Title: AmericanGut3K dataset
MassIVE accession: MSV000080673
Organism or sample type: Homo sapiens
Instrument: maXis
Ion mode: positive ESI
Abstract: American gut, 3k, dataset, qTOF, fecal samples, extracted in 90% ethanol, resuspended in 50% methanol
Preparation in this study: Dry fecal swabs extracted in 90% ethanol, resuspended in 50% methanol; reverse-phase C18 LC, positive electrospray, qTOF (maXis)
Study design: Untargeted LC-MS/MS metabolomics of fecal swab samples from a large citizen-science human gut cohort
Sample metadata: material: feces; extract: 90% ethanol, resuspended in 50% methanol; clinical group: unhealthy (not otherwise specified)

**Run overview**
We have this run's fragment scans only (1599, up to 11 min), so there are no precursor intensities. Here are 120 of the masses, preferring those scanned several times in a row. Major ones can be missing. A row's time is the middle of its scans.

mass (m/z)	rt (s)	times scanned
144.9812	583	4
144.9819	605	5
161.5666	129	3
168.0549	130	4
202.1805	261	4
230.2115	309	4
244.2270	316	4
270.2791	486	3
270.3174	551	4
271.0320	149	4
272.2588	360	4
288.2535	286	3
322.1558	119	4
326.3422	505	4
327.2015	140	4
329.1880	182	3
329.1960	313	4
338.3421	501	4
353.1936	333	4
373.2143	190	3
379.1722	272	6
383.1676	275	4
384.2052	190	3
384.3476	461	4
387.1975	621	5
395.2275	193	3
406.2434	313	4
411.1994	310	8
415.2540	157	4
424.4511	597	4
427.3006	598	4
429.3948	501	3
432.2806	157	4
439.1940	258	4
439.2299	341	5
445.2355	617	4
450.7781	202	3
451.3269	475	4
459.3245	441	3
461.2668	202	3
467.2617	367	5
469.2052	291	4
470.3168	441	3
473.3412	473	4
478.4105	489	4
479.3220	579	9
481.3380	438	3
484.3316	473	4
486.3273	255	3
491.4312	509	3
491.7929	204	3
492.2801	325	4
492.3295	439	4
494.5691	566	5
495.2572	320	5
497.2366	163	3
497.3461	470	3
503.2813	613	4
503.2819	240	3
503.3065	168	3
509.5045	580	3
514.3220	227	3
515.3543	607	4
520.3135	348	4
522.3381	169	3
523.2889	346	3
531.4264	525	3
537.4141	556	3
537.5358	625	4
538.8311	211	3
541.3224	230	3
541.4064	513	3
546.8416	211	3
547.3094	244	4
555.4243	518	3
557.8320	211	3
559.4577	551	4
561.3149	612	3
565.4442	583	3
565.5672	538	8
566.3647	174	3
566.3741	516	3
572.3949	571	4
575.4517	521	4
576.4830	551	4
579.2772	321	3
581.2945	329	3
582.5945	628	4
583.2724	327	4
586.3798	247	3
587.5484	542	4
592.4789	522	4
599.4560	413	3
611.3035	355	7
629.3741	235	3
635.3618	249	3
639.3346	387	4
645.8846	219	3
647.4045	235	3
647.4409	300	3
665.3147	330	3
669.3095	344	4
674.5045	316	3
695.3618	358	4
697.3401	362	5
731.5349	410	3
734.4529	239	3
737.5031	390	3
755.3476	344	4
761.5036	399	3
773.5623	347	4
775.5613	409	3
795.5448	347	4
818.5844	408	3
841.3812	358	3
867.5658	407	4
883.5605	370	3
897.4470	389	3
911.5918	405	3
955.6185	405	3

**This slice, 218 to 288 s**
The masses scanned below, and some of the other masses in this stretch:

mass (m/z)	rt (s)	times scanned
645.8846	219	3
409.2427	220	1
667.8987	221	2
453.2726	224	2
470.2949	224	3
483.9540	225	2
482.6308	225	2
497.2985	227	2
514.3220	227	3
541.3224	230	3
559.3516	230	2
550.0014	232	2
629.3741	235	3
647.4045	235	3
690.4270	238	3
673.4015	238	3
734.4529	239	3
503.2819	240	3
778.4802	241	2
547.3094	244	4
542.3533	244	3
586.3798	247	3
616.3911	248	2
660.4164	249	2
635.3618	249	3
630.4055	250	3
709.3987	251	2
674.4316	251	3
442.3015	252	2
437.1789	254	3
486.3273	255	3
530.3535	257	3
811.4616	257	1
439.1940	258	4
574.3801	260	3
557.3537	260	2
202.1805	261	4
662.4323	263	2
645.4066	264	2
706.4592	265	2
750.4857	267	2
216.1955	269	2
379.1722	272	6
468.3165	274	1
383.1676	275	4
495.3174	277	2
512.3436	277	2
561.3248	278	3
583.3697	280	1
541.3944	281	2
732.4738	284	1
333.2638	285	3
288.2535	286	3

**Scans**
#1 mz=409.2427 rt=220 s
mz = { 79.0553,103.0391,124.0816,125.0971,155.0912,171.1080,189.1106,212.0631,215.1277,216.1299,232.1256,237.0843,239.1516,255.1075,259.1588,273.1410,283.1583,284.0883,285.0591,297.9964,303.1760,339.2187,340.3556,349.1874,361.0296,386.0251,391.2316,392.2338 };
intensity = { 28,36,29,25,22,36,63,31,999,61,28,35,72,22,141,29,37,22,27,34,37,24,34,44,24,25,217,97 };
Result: Likely formula C19H36O9 ([M+H]+, ion C19H37O9+). This scan alone may not settle the call. Confidence 0.70.
Candidates for C19H36O9 [M+H]+, with the chance of each: O=C(O)CCCCCCCC(=O)OCCOCCOCCOCCOCCO (in silico) (0.12); something else (0.88)
Assigned peaks: 391.2316 C19H35O8+ (H2O lost); 215.1277 C11H19O4+; 189.1106 C9H17O4+

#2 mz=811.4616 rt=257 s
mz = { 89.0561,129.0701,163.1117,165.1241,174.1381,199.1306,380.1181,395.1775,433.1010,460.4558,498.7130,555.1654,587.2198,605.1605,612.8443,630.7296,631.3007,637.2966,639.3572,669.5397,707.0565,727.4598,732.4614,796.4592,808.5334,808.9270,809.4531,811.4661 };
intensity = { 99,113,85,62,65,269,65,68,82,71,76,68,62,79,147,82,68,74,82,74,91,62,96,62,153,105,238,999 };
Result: Fragments with one fitting formula: 163.1117 C11H15O+, 129.0701 C10H9+.

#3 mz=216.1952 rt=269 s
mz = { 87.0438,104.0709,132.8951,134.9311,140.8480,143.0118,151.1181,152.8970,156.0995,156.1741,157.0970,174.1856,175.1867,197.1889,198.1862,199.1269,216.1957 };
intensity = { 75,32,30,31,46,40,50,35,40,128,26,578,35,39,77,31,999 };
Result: Likely formula C12H25NO2 ([M+H]+, ion C12H26NO2+). This scan alone may not settle the call. Confidence 0.92.
Candidates for C12H25NO2 [M+H]+, with the chance of each: CC(=O)NCCCCCCCCCCO (in silico) (0.13); CCCCCCCCN(CCO)C(C)=O (in silico) (0.04); something else (0.83)
Assigned peaks: 216.1957 C12H26NO2+ precursor; 174.1856 C10H24NO+ (C2H2O lost); 156.1741 C10H22N+ (C2H4O2 lost); 104.0709 C4H10NO2+; 87.0438 C4H7O2+

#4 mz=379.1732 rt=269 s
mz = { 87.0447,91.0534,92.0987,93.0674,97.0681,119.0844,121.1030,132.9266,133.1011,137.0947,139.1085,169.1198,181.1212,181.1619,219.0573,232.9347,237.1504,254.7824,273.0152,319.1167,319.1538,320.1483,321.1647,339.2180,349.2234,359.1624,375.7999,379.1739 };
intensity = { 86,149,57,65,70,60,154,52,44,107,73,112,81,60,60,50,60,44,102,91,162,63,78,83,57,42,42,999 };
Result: Ion formula C18H28NaO7+; adduct and structure open. This scan alone may not settle the call.

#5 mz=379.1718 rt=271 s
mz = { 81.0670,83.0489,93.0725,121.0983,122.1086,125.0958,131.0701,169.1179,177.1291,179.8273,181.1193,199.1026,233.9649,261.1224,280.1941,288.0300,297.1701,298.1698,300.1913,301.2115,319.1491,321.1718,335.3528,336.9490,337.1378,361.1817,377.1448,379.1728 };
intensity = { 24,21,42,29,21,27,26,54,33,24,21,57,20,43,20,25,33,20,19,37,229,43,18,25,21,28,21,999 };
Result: Ion formula probably C18H28NaO7+.

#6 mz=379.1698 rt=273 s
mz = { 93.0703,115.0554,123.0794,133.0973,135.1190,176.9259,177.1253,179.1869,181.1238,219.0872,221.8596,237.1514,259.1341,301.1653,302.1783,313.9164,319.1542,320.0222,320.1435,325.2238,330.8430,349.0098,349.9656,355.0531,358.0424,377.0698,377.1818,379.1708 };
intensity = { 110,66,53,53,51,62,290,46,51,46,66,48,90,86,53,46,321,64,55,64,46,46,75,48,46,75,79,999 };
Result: Ion formula probably C18H28NaO7+. This scan alone may not settle the call.

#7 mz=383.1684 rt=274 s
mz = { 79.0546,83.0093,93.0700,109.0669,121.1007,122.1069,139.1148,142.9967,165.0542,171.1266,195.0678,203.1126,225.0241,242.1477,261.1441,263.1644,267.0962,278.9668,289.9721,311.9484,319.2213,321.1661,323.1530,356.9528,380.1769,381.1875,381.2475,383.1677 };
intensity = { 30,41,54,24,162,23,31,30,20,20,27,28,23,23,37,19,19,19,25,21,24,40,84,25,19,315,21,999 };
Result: Ion formula probably C17H28NaO8+. This scan alone may not settle the call.

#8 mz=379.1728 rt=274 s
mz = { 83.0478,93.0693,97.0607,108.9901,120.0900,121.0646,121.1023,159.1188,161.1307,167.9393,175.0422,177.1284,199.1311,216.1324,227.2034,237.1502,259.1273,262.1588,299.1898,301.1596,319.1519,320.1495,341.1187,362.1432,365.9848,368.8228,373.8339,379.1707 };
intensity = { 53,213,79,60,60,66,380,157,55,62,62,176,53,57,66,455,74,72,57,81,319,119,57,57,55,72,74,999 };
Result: Losses from the precursor: C2H4O2 to 319.1519. Fragments with one fitting formula: 93.0693 C7H9+.

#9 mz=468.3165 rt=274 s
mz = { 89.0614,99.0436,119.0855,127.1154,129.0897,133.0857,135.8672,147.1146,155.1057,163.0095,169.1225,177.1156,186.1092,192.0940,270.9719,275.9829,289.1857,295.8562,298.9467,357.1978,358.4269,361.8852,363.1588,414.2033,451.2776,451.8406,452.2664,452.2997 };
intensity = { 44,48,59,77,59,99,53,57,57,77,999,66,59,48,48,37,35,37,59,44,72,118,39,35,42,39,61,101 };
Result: Fragments with one fitting formula: 169.1225 C10H17O2+, 119.0855 C9H11+.

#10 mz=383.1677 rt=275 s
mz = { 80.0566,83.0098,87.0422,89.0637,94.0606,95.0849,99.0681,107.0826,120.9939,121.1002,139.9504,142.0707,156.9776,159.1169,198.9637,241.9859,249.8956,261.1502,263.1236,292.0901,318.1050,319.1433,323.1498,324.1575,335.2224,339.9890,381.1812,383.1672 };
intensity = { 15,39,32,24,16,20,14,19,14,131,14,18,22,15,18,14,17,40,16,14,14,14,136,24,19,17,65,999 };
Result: Ion formula probably C17H28NaO8+. Confidence 0.57.
Assigned peaks: 383.1672 C17H28NaO8+ precursor; 324.1575 C17H24O6+•; 323.1498 C17H23O6+; 263.1236 C13H20NaO4+; 159.1169 C12H15+; 121.1002 C9H13+; 95.0849 C7H11+; 83.0098 C2H4NaO2+

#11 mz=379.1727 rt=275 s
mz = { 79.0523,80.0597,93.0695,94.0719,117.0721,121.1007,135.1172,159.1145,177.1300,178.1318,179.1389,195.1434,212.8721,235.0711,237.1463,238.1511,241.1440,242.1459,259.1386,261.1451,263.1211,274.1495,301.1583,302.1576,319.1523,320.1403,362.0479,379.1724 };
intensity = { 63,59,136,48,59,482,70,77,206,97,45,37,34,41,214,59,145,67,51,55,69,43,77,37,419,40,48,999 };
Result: Ion formula probably C18H28NaO7+. Confidence 0.59.
Assigned peaks: 379.1724 C18H28NaO7+ precursor; 261.1451 C14H22NaO3+; 241.1440 C13H21O4+; 237.1463 C12H22NaO3+; 135.1172 C10H15+; 121.1007 C9H13+; 93.0695 C7H9+

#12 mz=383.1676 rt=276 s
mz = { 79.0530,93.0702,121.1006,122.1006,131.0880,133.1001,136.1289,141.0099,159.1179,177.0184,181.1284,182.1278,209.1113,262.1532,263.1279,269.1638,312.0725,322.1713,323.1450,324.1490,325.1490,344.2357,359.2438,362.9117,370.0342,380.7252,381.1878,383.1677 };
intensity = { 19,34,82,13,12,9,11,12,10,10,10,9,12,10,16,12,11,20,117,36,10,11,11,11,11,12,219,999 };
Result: Ion formula probably C17H28NaO8+. This scan alone may not settle the call.

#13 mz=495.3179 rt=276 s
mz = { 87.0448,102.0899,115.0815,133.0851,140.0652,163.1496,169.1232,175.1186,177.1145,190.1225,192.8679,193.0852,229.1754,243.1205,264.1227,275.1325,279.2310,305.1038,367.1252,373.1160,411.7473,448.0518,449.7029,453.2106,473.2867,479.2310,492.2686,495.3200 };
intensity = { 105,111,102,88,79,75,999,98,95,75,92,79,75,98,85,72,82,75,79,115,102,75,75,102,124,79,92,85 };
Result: Ion formula probably C28H44N2NaO4+. Another ion of the same compound would help confirm this.

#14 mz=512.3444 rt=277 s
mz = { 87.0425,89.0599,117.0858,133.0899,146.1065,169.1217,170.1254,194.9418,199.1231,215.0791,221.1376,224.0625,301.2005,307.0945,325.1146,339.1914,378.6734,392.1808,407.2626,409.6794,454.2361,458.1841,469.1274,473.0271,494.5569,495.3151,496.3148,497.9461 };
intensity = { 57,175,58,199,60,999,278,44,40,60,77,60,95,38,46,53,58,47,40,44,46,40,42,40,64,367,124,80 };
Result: Ion formula probably C25H46N5O6+. This spectrum alone may not be enough to confirm it. Confidence 0.61.
Assigned peaks: 496.3148 C24H42N5O6+ (CH4 lost); 495.3151 C25H43N4O6+ (NH3 lost); 407.2626 C21H35N4O4+; 339.1914 C17H27N2O5+; 301.2005 C16H29O5+; 199.1231 C13H15N2+; 169.1217 C10H17O2+

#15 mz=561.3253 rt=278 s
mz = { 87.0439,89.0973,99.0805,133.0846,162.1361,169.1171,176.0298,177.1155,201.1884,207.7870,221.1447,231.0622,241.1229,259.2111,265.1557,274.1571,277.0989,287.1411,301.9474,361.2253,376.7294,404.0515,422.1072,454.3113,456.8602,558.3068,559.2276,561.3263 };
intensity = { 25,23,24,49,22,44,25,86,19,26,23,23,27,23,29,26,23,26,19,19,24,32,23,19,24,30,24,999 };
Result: Fragments with one fitting formula: 99.0805 C6H11O+, 87.0439 C4H7O2+.

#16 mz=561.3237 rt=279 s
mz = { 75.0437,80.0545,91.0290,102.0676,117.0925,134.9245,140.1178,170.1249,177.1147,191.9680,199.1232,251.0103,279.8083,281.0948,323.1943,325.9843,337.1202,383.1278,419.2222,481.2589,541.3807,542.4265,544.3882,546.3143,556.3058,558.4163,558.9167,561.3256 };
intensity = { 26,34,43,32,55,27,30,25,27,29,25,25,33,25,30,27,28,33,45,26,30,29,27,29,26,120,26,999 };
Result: Fragments with one fitting formula: 91.0290 C5H3N2+, 75.0437 C3H7O2+.

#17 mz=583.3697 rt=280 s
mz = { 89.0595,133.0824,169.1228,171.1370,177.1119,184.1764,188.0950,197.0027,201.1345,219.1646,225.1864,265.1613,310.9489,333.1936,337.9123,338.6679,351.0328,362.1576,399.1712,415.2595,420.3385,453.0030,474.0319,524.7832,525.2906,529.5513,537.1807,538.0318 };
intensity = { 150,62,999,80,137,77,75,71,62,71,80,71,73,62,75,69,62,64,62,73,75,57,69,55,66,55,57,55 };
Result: Ion formula probably C34H51N2O6+. This scan alone may not settle the call. Confidence 0.69.
Candidates for C17H25NO3 [2M+H]+, with the chance of each: N-[(3,4-dihydroxyphenyl)methyl]-8-methylnon-6-enamide, CC(C)C=CCCCCC(=O)NCc1ccc(O)c(O)c1 (0.27); something else (0.73)
Assigned peaks: 415.2595 C24H35N2O4+; 362.1576 C19H24NO6+; 333.1936 C22H25N2O+; 171.1370 C10H19O2+; 169.1228 C10H17O2+

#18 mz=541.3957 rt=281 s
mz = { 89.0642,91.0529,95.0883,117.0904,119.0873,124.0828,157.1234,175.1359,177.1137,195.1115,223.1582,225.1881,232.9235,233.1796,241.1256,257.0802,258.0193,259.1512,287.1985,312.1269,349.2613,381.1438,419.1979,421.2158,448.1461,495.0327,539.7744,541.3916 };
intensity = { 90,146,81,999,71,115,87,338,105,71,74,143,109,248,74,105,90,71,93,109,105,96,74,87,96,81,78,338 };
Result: [M+H]+ of C27H56O10, probably PPG (9), CC(O)COC(C)COC(C)COC(C)COC(C)COC(C)COC(C)COC(C)COC(C)CO.

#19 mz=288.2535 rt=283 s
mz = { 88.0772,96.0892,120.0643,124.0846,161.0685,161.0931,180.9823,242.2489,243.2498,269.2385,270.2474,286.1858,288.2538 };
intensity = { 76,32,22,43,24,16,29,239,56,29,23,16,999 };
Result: Ion formula C16H34NO3+; adduct and structure open. This scan alone may not settle the call.

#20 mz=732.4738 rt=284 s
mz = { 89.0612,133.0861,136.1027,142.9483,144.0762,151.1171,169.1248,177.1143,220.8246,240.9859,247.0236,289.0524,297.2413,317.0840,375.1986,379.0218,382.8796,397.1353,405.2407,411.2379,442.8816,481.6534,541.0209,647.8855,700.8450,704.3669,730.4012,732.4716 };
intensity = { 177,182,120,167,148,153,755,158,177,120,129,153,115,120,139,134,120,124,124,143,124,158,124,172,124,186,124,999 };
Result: Fragments with one fitting formula: 144.0762 C5H10N3O2+.

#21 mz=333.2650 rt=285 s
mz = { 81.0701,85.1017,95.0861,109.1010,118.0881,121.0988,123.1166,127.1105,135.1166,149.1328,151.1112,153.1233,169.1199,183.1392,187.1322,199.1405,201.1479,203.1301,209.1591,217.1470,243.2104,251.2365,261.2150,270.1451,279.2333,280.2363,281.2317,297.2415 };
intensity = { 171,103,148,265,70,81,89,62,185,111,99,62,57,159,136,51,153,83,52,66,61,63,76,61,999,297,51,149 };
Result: Likely formula C18H36O5 ([M+H]+, ion C18H37O5+).

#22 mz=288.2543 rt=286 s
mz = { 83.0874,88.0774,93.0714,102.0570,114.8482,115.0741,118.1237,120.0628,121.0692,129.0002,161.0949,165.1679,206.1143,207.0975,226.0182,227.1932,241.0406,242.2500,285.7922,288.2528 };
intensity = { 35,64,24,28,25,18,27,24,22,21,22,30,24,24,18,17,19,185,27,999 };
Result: Ion formula probably C16H34NO3+.

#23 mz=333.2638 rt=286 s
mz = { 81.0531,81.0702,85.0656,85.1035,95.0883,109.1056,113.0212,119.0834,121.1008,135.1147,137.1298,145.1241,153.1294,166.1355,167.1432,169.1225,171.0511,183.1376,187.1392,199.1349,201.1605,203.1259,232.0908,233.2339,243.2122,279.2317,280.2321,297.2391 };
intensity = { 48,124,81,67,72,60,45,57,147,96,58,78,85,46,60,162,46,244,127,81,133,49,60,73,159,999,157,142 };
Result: Likely formula C18H36O5 ([M+H]+, ion C18H37O5+). This scan alone may not settle the call. Confidence 0.76.
Candidates for C18H36O5 [M+H]+, with the chance of each: Isophloionolic acid, O=C(O)CCCCCCCC(O)C(O)CCCCCCCCO (0.13); 9,10,13-trihydroxystearic acid, CCCCCC(O)CCC(O)C(O)CCCCCCCC(=O)O (0.05); 9,10,12-trihydroxyoctadecanoic acid, CCCCCCC(O)CC(O)C(O)CCCCCCCC(=O)O (0.04); something else (0.78)
Assigned peaks: 279.2317 C18H31O2+ (3 H2O lost); 183.1376 C11H19O2+; 169.1225 C10H17O2+; 167.1432 C11H19O+; 121.1008 C9H13+; 85.0656 C5H9O+; 81.0702 C6H9+

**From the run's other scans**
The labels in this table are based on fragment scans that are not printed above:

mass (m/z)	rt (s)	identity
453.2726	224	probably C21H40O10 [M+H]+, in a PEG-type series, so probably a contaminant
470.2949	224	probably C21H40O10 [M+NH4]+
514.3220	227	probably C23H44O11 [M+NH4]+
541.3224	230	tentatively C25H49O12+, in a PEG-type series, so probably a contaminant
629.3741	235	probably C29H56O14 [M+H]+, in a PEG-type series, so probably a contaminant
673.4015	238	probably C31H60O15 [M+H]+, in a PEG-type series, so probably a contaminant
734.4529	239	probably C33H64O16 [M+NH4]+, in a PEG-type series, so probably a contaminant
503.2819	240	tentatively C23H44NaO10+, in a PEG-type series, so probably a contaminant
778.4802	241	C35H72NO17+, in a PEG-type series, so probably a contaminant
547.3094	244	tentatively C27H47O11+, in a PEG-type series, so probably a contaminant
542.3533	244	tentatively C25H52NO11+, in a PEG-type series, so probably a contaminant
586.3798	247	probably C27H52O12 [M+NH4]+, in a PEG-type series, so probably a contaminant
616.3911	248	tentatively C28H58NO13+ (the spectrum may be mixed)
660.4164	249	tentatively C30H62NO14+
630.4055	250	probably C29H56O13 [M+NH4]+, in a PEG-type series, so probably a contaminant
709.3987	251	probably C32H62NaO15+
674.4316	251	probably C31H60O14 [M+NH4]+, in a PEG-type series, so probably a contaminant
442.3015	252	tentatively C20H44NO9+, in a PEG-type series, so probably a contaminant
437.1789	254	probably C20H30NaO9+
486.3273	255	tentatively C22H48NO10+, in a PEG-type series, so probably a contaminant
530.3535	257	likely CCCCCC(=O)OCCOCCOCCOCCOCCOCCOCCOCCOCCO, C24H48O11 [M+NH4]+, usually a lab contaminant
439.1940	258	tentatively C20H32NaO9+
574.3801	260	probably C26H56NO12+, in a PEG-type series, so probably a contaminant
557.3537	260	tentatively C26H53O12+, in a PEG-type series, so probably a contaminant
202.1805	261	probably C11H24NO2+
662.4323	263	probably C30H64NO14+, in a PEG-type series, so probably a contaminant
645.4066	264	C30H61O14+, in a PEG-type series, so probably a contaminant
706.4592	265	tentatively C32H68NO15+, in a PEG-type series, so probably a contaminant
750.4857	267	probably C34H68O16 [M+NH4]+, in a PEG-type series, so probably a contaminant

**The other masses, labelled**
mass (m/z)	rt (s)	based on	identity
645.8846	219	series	likely a PEG-type polymer or detergent, one of a series with steps of C2H4O
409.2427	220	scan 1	probably C19H36O9 [M+H]+
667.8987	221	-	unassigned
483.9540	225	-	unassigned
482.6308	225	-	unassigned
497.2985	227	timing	probably [M+H]+ of the molecule that gives 514.3220 (C23H44O11)
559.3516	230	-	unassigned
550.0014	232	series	likely a PEG-type polymer or detergent, one of a series with steps of C2H4O
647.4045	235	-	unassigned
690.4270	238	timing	probably [M+NH4]+ of the molecule that gives 673.4015 (C31H60O15), in a PEG-type series, so probably a contaminant
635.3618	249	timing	probably [M+Na]+ of the molecule that gives 630.4055 (C29H56O13), in a PEG-type series, so probably a contaminant
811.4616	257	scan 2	unassigned
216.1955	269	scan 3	probably C12H25NO2 [M+H]+
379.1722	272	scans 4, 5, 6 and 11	probably C18H28NaO7+
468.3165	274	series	likely a PEG-type polymer or detergent, one of a series with steps of C2H4O
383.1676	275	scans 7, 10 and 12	tentatively C17H28NaO8+
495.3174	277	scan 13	tentatively C28H44N2NaO4+
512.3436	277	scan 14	tentatively C25H46N5O6+
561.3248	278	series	likely a PEG-type polymer or detergent, one of a series with steps of C2H4O
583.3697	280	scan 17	tentatively C34H51N2O6+
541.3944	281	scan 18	likely PPG (9), C27H56O10 [M+H]+, usually a lab contaminant
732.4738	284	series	likely a PEG-type polymer or detergent, one of a series with steps of C2H4O
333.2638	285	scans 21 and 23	probably C18H36O5 [M+H]+
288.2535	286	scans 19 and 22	probably C16H34NO3+

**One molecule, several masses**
- At 227 s, 2 masses probably come from one molecule, C23H44O11: 514.3220 [M+NH4]+ and 497.2985 [M+H]+.
- At 238 s, 2 masses probably come from one molecule, C31H60O15, in a PEG-type series, so probably a contaminant: 673.4015 [M+H]+ and 690.4270 [M+NH4]+.
- At 250 s, 2 masses probably come from one molecule, C29H56O13, in a PEG-type series, so probably a contaminant: 630.4055 [M+NH4]+ and 635.3618 [M+Na]+.